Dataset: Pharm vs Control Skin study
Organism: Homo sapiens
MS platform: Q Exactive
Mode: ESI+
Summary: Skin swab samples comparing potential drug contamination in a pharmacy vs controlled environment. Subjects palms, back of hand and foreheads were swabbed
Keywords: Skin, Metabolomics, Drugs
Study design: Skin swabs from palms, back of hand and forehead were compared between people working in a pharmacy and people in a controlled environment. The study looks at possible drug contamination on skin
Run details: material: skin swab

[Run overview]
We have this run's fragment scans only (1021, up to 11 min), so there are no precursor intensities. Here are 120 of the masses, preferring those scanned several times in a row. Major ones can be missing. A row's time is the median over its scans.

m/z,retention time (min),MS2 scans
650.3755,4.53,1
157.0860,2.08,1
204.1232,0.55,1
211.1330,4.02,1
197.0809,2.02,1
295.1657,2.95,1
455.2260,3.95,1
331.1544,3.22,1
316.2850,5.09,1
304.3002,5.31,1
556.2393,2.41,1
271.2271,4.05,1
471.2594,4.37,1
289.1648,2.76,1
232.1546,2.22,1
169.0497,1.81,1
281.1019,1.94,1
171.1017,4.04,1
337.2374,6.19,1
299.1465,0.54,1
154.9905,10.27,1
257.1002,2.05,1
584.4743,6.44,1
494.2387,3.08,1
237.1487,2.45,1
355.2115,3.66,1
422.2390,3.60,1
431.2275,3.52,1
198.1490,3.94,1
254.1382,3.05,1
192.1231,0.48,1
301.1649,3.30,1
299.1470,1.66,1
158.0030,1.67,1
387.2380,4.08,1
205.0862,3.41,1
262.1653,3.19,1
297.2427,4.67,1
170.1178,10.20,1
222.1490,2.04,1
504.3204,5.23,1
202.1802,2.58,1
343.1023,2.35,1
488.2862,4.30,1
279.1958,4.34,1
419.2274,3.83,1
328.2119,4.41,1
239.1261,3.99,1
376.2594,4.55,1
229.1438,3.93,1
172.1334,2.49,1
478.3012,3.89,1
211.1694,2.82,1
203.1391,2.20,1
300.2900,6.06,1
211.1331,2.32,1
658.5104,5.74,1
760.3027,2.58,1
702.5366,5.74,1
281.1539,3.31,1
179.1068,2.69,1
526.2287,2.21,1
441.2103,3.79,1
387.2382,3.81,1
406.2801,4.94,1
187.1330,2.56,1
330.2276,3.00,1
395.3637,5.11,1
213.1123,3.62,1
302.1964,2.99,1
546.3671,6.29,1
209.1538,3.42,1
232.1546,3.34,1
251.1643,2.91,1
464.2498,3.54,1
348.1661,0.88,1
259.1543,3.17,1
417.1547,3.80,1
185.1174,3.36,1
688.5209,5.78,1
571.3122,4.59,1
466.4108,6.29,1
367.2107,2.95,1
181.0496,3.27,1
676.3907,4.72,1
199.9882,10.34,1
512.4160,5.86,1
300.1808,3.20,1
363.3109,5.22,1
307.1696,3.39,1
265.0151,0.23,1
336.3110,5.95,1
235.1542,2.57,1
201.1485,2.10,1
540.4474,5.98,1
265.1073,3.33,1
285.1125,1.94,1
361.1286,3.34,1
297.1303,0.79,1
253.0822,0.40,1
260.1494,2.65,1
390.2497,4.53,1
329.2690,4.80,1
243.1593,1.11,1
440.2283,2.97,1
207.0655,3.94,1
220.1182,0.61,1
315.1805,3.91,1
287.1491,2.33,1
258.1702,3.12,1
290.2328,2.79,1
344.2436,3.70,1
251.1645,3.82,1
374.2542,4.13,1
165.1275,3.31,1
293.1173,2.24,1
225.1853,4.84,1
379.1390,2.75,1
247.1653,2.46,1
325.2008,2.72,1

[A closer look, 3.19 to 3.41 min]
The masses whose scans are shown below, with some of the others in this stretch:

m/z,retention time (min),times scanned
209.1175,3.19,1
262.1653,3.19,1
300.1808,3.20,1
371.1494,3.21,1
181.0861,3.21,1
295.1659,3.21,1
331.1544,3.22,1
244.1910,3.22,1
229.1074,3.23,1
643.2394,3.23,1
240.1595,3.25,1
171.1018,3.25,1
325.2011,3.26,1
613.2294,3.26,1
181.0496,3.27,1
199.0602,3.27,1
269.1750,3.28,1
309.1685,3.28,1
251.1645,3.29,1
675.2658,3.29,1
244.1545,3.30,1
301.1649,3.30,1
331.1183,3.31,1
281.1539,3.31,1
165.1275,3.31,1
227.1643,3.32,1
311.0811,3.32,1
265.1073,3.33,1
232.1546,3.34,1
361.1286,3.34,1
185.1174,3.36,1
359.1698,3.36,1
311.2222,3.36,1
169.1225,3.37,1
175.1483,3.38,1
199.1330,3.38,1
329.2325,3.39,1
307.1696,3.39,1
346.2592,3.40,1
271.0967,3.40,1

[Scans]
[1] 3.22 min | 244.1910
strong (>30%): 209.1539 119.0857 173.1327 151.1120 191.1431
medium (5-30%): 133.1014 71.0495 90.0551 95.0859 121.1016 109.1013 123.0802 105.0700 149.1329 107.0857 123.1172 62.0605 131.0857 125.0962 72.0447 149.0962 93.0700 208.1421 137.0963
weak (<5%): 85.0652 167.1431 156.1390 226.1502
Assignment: Ion C13H26NO3+, likely [M+NH4]+ of C13H22O3; structure open.
Fragment ions: 71.0495 C4H7O+ | 85.0652 C5H9O+ | 93.0700 C7H9+ | 95.0859 C7H11+ | 105.0700 C8H9+ | 107.0857 C8H11+ | 109.1013 C8H13+ | 119.0857 C9H11+ | 121.1016 C9H13+ | 123.1172 C9H15+ | 125.0962 C8H13O+ | 131.0857 C10H11+ | 133.1014 C10H13+ | 149.0962 C10H13O+ | 149.1329 C11H17+ | 151.1120 C10H15O+ | 156.1390 C9H18NO+ (C4H8O2 lost) | 167.1431 C11H19O+ (C2H7NO2 lost) | 173.1327 C13H17+ | 191.1431 C13H19O+ (2 H2O + NH3 lost) | 209.1539 C13H21O2+ (H2O + NH3 lost)

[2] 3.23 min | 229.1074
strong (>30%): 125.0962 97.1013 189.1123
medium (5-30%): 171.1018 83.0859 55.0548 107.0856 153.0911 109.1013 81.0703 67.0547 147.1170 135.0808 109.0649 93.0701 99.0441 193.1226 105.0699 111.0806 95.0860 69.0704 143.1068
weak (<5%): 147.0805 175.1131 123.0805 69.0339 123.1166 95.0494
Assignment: Ion formula C11H17O5+; adduct and structure open.
Fragment ions: 55.0548 C4H7+ | 67.0547 C5H7+ | 69.0339 C4H5O+ | 69.0704 C5H9+ | 81.0703 C6H9+ | 83.0859 C6H11+ | 93.0701 C7H9+ | 95.0494 C6H7O+ | 95.0860 C7H11+ | 97.1013 C7H13+ | 99.0441 C5H7O2+ | 105.0699 C8H9+ | 107.0856 C8H11+ | 109.0649 C7H9O+ | 109.1013 C8H13+ | 111.0806 C7H11O+ | 123.1166 C9H15+ | 125.0962 C8H13O+ | 135.0808 C9H11O+ (C2H6O4 lost) | 143.1068 C8H15O2+ (C3H2O3 lost) | 147.0805 C10H11O+ | 153.0911 C9H13O2+ (C2H4O3 lost) | 171.1018 C9H15O3+ (C2H2O2 lost)

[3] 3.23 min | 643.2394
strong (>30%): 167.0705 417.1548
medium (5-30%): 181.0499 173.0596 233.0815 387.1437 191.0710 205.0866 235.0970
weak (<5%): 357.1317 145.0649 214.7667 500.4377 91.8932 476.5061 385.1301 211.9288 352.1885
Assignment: Ion C33H39O13+, likely [M+H]+ of C33H38O13; structure open. Likely class: Furanoid lignans.
Fragment ions: 145.0649 C10H9O+ | 167.0705 C9H11O3+ | 173.0596 C11H9O2+ | 181.0499 C9H9O4+ | 191.0710 C11H11O3+ | 205.0866 C12H13O3+ | 233.0815 C13H13O4+ | 235.0970 C13H15O4+ | 387.1437 C21H23O7+ | 417.1548 C22H25O8+

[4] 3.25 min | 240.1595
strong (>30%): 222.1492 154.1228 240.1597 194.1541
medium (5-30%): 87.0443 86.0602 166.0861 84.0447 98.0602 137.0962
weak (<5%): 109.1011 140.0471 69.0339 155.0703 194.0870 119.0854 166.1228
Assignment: Ion C13H22NO3+, likely [M+H]+ of C13H21NO3; structure open.
Fragment ions: 84.0447 C4H6NO+ | 86.0602 C4H8NO+ | 87.0443 C4H7O2+ | 98.0602 C5H8NO+ | 109.1011 C8H13+ | 137.0962 C9H13O+ | 154.1228 C9H16NO+ (C4H6O2 lost) | 166.0861 C9H12NO2+ (C4H10O lost) | 194.1541 C12H20NO+ (CH2O2 lost) | 222.1492 C13H20NO2+ (H2O lost) | 240.1597 C13H22NO3+ (precursor)

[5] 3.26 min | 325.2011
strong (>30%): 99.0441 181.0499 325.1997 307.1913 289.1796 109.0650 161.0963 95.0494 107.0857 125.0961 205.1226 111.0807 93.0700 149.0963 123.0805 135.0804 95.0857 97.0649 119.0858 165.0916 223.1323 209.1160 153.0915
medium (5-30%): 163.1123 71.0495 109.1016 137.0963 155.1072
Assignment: Ion formula probably C18H29O5+.
Fragment ions: 71.0495 C4H7O+ | 93.0700 C7H9+ | 95.0494 C6H7O+ | 95.0857 C7H11+ | 97.0649 C6H9O+ | 99.0441 C5H7O2+ | 107.0857 C8H11+ | 109.0650 C7H9O+ | 109.1016 C8H13+ | 111.0807 C7H11O+ | 119.0858 C9H11+ | 125.0961 C8H13O+ | 135.0804 C9H11O+ | 137.0963 C9H13O+ | 149.0963 C10H13O+ | 153.0915 C9H13O2+ | 155.1072 C9H15O2+ | 161.0963 C11H13O+ | 163.1123 C11H15O+ | 165.0916 C10H13O2+ | 181.0499 C9H9O4+ | 205.1226 C13H17O2+ | 223.1323 C13H19O3+ | 289.1796 C18H25O3+ (2 H2O lost) | 307.1913 C18H27O4+ (H2O lost) | 325.1997 C18H29O5+ (precursor)

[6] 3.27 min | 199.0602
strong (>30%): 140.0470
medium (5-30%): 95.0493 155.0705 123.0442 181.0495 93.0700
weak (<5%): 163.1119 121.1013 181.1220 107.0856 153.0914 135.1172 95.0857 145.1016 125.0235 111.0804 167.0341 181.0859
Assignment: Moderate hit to Syringic acid, COc1cc(C(=O)O)cc(OC)c1O; C9H10O5 as [M+H]+. The formula is firmer than the structure.
Fragment ions: 95.0493 C6H7O+ | 123.0442 C7H7O2+ (C2H4O3 lost) | 125.0235 C6H5O3+ (C3H6O2 lost) | 140.0470 C7H8O3+• | 155.0705 C8H11O3+ (CO2 lost) | 167.0341 C8H7O4+ (CH4O lost) | 181.0495 C9H9O4+ (H2O lost)

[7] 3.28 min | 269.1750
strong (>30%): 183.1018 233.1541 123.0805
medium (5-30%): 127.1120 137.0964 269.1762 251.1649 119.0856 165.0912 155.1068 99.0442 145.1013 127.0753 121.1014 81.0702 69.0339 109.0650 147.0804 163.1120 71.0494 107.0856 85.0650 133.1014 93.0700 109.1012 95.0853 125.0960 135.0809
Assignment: Ion formula C15H25O4+; adduct and structure open.
Fragment ions: 69.0339 C4H5O+ | 71.0494 C4H7O+ | 81.0702 C6H9+ | 85.0650 C5H9O+ | 93.0700 C7H9+ | 95.0853 C7H11+ | 99.0442 C5H7O2+ | 107.0856 C8H11+ | 109.0650 C7H9O+ | 109.1012 C8H13+ | 119.0856 C9H11+ | 121.1014 C9H13+ | 125.0960 C8H13O+ | 127.0753 C7H11O2+ | 127.1120 C8H15O+ | 133.1014 C10H13+ | 135.0809 C9H11O+ | 137.0964 C9H13O+ | 145.1013 C11H13+ | 147.0804 C10H11O+ | 155.1068 C9H15O2+ | 163.1120 C11H15O+ | 165.0912 C10H13O2+ | 183.1018 C10H15O3+ (C5H10O lost) | 233.1541 C15H21O2+ (2 H2O lost) | 251.1649 C15H23O3+ (H2O lost) | 269.1762 C15H25O4+ (precursor)

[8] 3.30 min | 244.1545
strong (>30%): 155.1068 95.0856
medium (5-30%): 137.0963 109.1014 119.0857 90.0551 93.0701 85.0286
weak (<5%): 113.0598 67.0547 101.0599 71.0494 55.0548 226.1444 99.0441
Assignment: Ion formula C12H22NO4+; adduct and structure open.
Fragment ions: 85.0286 C4H5O2+ | 90.0551 C3H8NO2+ | 93.0701 C7H9+ | 95.0856 C7H11+ | 109.1014 C8H13+ | 119.0857 C9H11+ | 137.0963 C9H13O+ | 155.1068 C9H15O2+ (C3H7NO2 lost)

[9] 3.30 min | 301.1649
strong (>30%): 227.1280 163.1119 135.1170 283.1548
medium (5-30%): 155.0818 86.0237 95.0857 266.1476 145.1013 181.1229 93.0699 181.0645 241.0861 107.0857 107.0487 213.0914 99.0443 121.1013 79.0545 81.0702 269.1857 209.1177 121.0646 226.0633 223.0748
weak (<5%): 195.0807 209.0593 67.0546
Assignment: Ion C15H25O6+, likely [M+H]+ of C15H24O6; structure open.
Fragment ions: 67.0546 C5H7+ | 79.0545 C6H7+ | 81.0702 C6H9+ | 93.0699 C7H9+ | 95.0857 C7H11+ | 99.0443 C5H7O2+ | 107.0487 C7H7O+ | 107.0857 C8H11+ | 121.0646 C8H9O+ | 121.1013 C9H13+ | 135.1170 C10H15+ | 145.1013 C11H13+ | 163.1119 C11H15O+ | 181.1229 C11H17O2+ | 209.1177 C12H17O3+ (C3H8O3 lost) | 213.0914 C14H13O2+ | 227.1280 C12H19O4+ (C3H6O2 lost) | 283.1548 C15H23O5+ (H2O lost)

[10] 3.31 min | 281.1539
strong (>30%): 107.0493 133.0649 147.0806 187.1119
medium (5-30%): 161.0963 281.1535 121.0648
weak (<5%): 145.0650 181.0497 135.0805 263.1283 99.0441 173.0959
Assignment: Ion formula C19H21O2+; adduct and structure open.
Fragment ions: 107.0493 C7H7O+ | 121.0648 C8H9O+ | 133.0649 C9H9O+ | 145.0650 C10H9O+ | 147.0806 C10H11O+ | 161.0963 C11H13O+ | 187.1119 C13H15O+ (C6H6O lost) | 281.1535 C19H21O2+ (precursor)

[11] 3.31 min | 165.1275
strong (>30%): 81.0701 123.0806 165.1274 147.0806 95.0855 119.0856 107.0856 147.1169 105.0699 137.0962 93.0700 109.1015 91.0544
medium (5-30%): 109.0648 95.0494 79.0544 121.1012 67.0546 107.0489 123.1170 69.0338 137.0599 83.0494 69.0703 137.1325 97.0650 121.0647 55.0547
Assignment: Ion formula C11H17O+; adduct and structure open.
Fragment ions: 55.0547 C4H7+ | 67.0546 C5H7+ (C6H10O lost) | 69.0338 C4H5O+ (C7H12 lost) | 69.0703 C5H9+ (C6H8O lost) | 79.0544 C6H7+ (C5H10O lost) | 81.0701 C6H9+ (C5H8O lost) | 83.0494 C5H7O+ (C6H10 lost) | 91.0544 C7H7+ (C4H10O lost) | 93.0700 C7H9+ (C4H8O lost) | 95.0494 C6H7O+ (C5H10 lost) | 95.0855 C7H11+ (C4H6O lost) | 97.0650 C6H9O+ (C5H8 lost) | 105.0699 C8H9+ (C3H8O lost) | 107.0489 C7H7O+ (C4H10 lost) | 107.0856 C8H11+ (C3H6O lost) | 109.0648 C7H9O+ (C4H8 lost) | 109.1015 C8H13+ (C3H4O lost) | 119.0856 C9H11+ (C2H6O lost) | 121.0647 C8H9O+ (C3H8 lost) | 121.1012 C9H13+ (C2H4O lost) | 123.1170 C9H15+ (C2H2O lost) | 137.0962 C9H13O+ (C2H4 lost) | 137.1325 C10H17+ (CO lost) | 147.1169 C11H15+ (H2O lost) | 165.1274 C11H17O+ (precursor)

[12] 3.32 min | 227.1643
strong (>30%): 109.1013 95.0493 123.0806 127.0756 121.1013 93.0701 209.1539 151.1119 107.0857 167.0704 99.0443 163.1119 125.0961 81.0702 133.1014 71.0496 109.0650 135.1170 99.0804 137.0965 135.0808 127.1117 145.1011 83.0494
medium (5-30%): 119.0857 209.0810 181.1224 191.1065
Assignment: Ion C13H23O3+, likely [M+H]+ of C13H22O3; structure open.
Fragment ions: 71.0496 C4H7O+ | 81.0702 C6H9+ | 83.0494 C5H7O+ | 93.0701 C7H9+ | 95.0493 C6H7O+ | 99.0443 C5H7O2+ | 99.0804 C6H11O+ | 107.0857 C8H11+ | 109.0650 C7H9O+ | 109.1013 C8H13+ | 119.0857 C9H11+ | 121.1013 C9H13+ | 125.0961 C8H13O+ | 127.0756 C7H11O2+ | 127.1117 C8H15O+ | 133.1014 C10H13+ | 135.1170 C10H15+ (C3H8O3 lost) | 137.0965 C9H13O+ (C4H10O2 lost) | 145.1011 C11H13+ | 151.1119 C10H15O+ (C3H8O2 lost) | 163.1119 C11H15O+ | 181.1224 C11H17O2+ (C2H6O lost) | 209.1539 C13H21O2+ (H2O lost)

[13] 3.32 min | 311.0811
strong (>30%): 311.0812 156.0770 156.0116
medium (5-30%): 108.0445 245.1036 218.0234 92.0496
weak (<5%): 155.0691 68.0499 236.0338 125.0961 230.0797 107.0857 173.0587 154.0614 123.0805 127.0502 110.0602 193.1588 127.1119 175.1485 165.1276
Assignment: Neutral formula C12H14N4O4S ([M+H]+); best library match Sulfadimethoxine, SMILES N(c1cc(OC)nc(OC)n1)S(=O)(=O)c1ccc(N)cc1. (Benzene and substituted derivatives).
Fragment ions: 92.0496 C6H6N+ | 108.0445 C6H6NO+ | 110.0602 C6H8NO+ | 127.0502 C5H7N2O2+ | 154.0614 C6H8N3O2+ | 156.0116 C6H6NO2S+ | 156.0770 C6H10N3O2+ | 218.0234 C6H8N3O4S+ (C6H7N lost) | 245.1036 C12H13N4O2+ (H2O2S lost) | 311.0812 C12H15N4O4S+ (precursor)

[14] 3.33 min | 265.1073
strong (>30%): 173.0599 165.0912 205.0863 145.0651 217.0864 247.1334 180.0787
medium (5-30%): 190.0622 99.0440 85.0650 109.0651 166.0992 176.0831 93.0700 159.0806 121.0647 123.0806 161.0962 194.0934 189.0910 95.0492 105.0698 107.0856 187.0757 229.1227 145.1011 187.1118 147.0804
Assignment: Ion formula C14H17O5+; adduct and structure open.
Fragment ions: 85.0650 C5H9O+ | 93.0700 C7H9+ | 95.0492 C6H7O+ | 99.0440 C5H7O2+ | 105.0698 C8H9+ | 107.0856 C8H11+ | 109.0651 C7H9O+ | 121.0647 C8H9O+ | 145.0651 C10H9O+ | 145.1011 C11H13+ | 147.0804 C10H11O+ | 159.0806 C11H11O+ | 161.0962 C11H13O+ | 165.0912 C10H13O2+ | 166.0992 C10H14O2+• | 173.0599 C11H9O2+ (C3H8O3 lost) | 176.0831 C11H12O2+• | 180.0787 C10H12O3+• | 187.0757 C12H11O2+ (C2H6O3 lost) | 187.1118 C13H15O+ (CH2O4 lost) | 189.0910 C12H13O2+ (C2H4O3 lost) | 190.0622 C11H10O3+• | 194.0934 C11H14O3+• | 205.0863 C12H13O3+ (C2H4O2 lost) | 217.0864 C13H13O3+ (CH4O2 lost)

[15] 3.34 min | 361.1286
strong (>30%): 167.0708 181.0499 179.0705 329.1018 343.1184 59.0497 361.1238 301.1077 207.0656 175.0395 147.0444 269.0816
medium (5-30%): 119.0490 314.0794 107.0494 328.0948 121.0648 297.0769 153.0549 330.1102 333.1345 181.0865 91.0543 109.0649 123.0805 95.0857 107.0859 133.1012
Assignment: Ion formula C19H21O7+; adduct and structure open.
Fragment ions: 59.0497 C3H7O+ | 91.0543 C7H7+ | 95.0857 C7H11+ | 107.0494 C7H7O+ | 107.0859 C8H11+ | 109.0649 C7H9O+ | 119.0490 C8H7O+ | 121.0648 C8H9O+ | 133.1012 C10H13+ | 147.0444 C9H7O2+ | 153.0549 C8H9O3+ | 167.0708 C9H11O3+ | 175.0395 C10H7O3+ | 179.0705 C10H11O3+ | 181.0499 C9H9O4+ | 181.0865 C10H13O3+ | 207.0656 C11H11O4+ | 269.0816 C16H13O4+ (C3H8O3 lost) | 297.0769 C17H13O5+ | 301.1077 C17H17O5+ (C2H4O2 lost) | 314.0794 C17H14O6+• | 328.0948 C18H16O6+• | 329.1018 C18H17O6+ (CH4O lost) | 330.1102 C18H18O6+• | 333.1345 C18H21O6+ (CO lost) | 343.1184 C19H19O6+ (H2O lost)

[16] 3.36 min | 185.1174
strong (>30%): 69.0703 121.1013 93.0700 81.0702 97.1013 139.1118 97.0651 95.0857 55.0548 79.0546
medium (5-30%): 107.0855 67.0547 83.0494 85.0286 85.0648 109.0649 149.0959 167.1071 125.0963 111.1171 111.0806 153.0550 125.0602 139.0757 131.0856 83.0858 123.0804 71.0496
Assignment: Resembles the [M+H]+ spectrum of Allyl hexanoate (C=CCOC(=O)CCCCC, m/z 157.1223); the precursor differs by +CO. Formula C10H16O3, [M+H]+. The link is tentative.
Fragment ions: 55.0548 C4H7+ | 67.0547 C5H7+ | 69.0703 C5H9+ | 71.0496 C4H7O+ | 79.0546 C6H7+ | 81.0702 C6H9+ | 83.0494 C5H7O+ | 83.0858 C6H11+ | 85.0286 C4H5O2+ | 85.0648 C5H9O+ | 93.0700 C7H9+ (C3H8O3 lost) | 95.0857 C7H11+ (C3H6O3 lost) | 97.0651 C6H9O+ (C4H8O2 lost) | 97.1013 C7H13+ (C3H4O3 lost) | 109.0649 C7H9O+ (C3H8O2 lost) | 111.0806 C7H11O+ (C3H6O2 lost) | 111.1171 C8H15+ (C2H2O3 lost) | 121.1013 C9H13+ (CH2O2 + H2O lost) | 125.0602 C7H9O2+ (C3H8O lost) | 125.0963 C8H13O+ (C2H4O2 lost) | 139.0757 C8H11O2+ (C2H6O lost) | 139.1118 C9H15O+ (CH2O2 lost) | 149.0959 C10H13O+ (2 H2O lost) | 167.1071 C10H15O2+ (H2O lost)

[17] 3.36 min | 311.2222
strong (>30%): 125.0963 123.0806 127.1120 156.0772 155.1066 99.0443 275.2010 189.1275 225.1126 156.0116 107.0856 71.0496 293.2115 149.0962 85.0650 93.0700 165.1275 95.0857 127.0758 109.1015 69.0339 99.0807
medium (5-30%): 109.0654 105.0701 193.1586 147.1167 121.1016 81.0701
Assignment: Ion formula C18H31O4+; adduct and structure open.
Fragment ions: 69.0339 C4H5O+ | 71.0496 C4H7O+ | 81.0701 C6H9+ | 85.0650 C5H9O+ | 93.0700 C7H9+ | 95.0857 C7H11+ | 99.0443 C5H7O2+ | 99.0807 C6H11O+ | 105.0701 C8H9+ | 107.0856 C8H11+ | 109.0654 C7H9O+ | 109.1015 C8H13+ | 121.1016 C9H13+ | 125.0963 C8H13O+ | 127.0758 C7H11O2+ | 127.1120 C8H15O+ | 147.1167 C11H15+ | 149.0962 C10H13O+ | 155.1066 C9H15O2+ | 165.1275 C11H17O+ | 193.1586 C13H21O+ | 225.1126 C12H17O4+ (C6H14 lost) | 275.2010 C18H27O2+ (2 H2O lost) | 293.2115 C18H29O3+ (H2O lost)

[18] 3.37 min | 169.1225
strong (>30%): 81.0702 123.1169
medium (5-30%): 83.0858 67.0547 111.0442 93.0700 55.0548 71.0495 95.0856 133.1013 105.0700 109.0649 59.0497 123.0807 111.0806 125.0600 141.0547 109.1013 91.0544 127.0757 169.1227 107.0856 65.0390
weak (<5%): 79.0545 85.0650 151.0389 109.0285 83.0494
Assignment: Ion formula C10H17O2+; adduct and structure open.
Fragment ions: 55.0548 C4H7+ | 59.0497 C3H7O+ | 65.0390 C5H5+ | 67.0547 C5H7+ | 71.0495 C4H7O+ (C6H10O lost) | 79.0545 C6H7+ (C4H10O2 lost) | 81.0702 C6H9+ (C4H8O2 lost) | 83.0494 C5H7O+ (C5H10O lost) | 83.0858 C6H11+ (C4H6O2 lost) | 85.0650 C5H9O+ (C5H8O lost) | 91.0544 C7H7+ | 93.0700 C7H9+ (C3H8O2 lost) | 95.0856 C7H11+ (C3H6O2 lost) | 105.0700 C8H9+ | 107.0856 C8H11+ (C2H6O2 lost) | 109.0649 C7H9O+ (C3H8O lost) | 109.1013 C8H13+ (C2H4O2 lost) | 111.0442 C6H7O2+ (C4H10 lost) | 111.0806 C7H11O+ (C3H6O lost) | 123.1169 C9H15+ (CH2O2 lost) | 125.0600 C7H9O2+ (C3H8 lost) | 127.0757 C7H11O2+ (C3H6 lost) | 133.1013 C10H13+ (2 H2O lost) | 169.1227 C10H17O2+ (precursor)

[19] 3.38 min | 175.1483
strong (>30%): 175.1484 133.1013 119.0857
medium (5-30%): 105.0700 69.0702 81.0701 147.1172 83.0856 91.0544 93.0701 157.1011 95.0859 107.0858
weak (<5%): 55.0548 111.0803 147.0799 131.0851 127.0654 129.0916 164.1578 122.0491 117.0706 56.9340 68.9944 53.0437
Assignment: Ion formula C13H19+; adduct and structure open.
Candidates for C13H20O [M+H-H2O]+, with the chance of each: 0.12 2,5,5-trimethyl-1,3,6,7-tetrahydronaphthalen-2-ol, CC1(O)CC=C2C(=CCCC2(C)C)C1 | 0.03 CC1=CC2=CC(O)CC(C)(C)C2CC1 (in silico) | 0.85 not listed
Fragment ions: 55.0548 C4H7+ | 69.0702 C5H9+ | 81.0701 C6H9+ (C7H10 lost) | 83.0856 C6H11+ (C7H8 lost) | 91.0544 C7H7+ (C6H12 lost) | 93.0701 C7H9+ (C6H10 lost) | 95.0859 C7H11+ (C6H8 lost) | 105.0700 C8H9+ (C5H10 lost) | 107.0858 C8H11+ (C5H8 lost) | 119.0857 C9H11+ (C4H8 lost) | 131.0851 C10H11+ (C3H8 lost) | 133.1013 C10H13+ (C3H6 lost) | 147.1172 C11H15+ (C2H4 lost) | 175.1484 C13H19+ (precursor)

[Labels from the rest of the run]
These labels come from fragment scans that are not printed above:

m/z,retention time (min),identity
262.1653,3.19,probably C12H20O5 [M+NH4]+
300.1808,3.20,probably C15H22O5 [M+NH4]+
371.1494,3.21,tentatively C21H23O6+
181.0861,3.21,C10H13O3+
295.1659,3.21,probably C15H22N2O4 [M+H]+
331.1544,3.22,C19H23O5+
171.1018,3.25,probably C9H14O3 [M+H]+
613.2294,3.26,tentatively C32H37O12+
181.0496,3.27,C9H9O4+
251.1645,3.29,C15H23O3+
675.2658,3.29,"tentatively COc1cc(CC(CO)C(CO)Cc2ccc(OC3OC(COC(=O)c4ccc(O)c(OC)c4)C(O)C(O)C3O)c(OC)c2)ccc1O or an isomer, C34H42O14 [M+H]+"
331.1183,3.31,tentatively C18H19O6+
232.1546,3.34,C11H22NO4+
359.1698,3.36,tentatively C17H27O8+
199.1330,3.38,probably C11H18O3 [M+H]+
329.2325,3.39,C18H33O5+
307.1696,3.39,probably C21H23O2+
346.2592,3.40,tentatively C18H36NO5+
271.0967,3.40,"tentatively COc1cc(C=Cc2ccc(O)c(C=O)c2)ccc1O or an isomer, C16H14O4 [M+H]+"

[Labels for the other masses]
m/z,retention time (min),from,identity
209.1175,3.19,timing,probably [M+H-2H2O]+ of the molecule that gives 262.1653 (C12H20O5)
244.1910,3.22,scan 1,probably C13H22O3 [M+NH4]+
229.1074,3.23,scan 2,C11H17O5+
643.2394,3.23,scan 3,probably C33H38O13 [M+H]+
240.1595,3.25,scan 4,probably C13H21NO3 [M+H]+
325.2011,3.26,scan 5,tentatively C18H29O5+
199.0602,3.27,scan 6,"tentatively Syringic acid or an isomer, C9H10O5 [M+H]+"
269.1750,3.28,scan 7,C15H25O4+
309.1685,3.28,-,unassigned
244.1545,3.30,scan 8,C12H22NO4+
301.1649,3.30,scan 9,probably C15H24O6 [M+H]+
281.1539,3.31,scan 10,C19H21O2+
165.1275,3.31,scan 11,C11H17O+
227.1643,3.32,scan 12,probably C13H22O3 [M+H]+
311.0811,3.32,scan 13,"putatively Sulfadimethoxine, C12H14N4O4S [M+H]+, often an added standard"
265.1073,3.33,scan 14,C14H17O5+
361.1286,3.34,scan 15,C19H21O7+
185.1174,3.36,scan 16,probably C10H16O3 [M+H]+
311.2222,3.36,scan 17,C18H31O4+
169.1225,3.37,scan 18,C10H17O2+
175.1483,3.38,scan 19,C13H19+

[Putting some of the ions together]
- At 3.19 min, 2 masses probably come from one molecule, C12H20O5: 262.1653 [M+NH4]+ and 209.1175 [M+H-2H2O]+.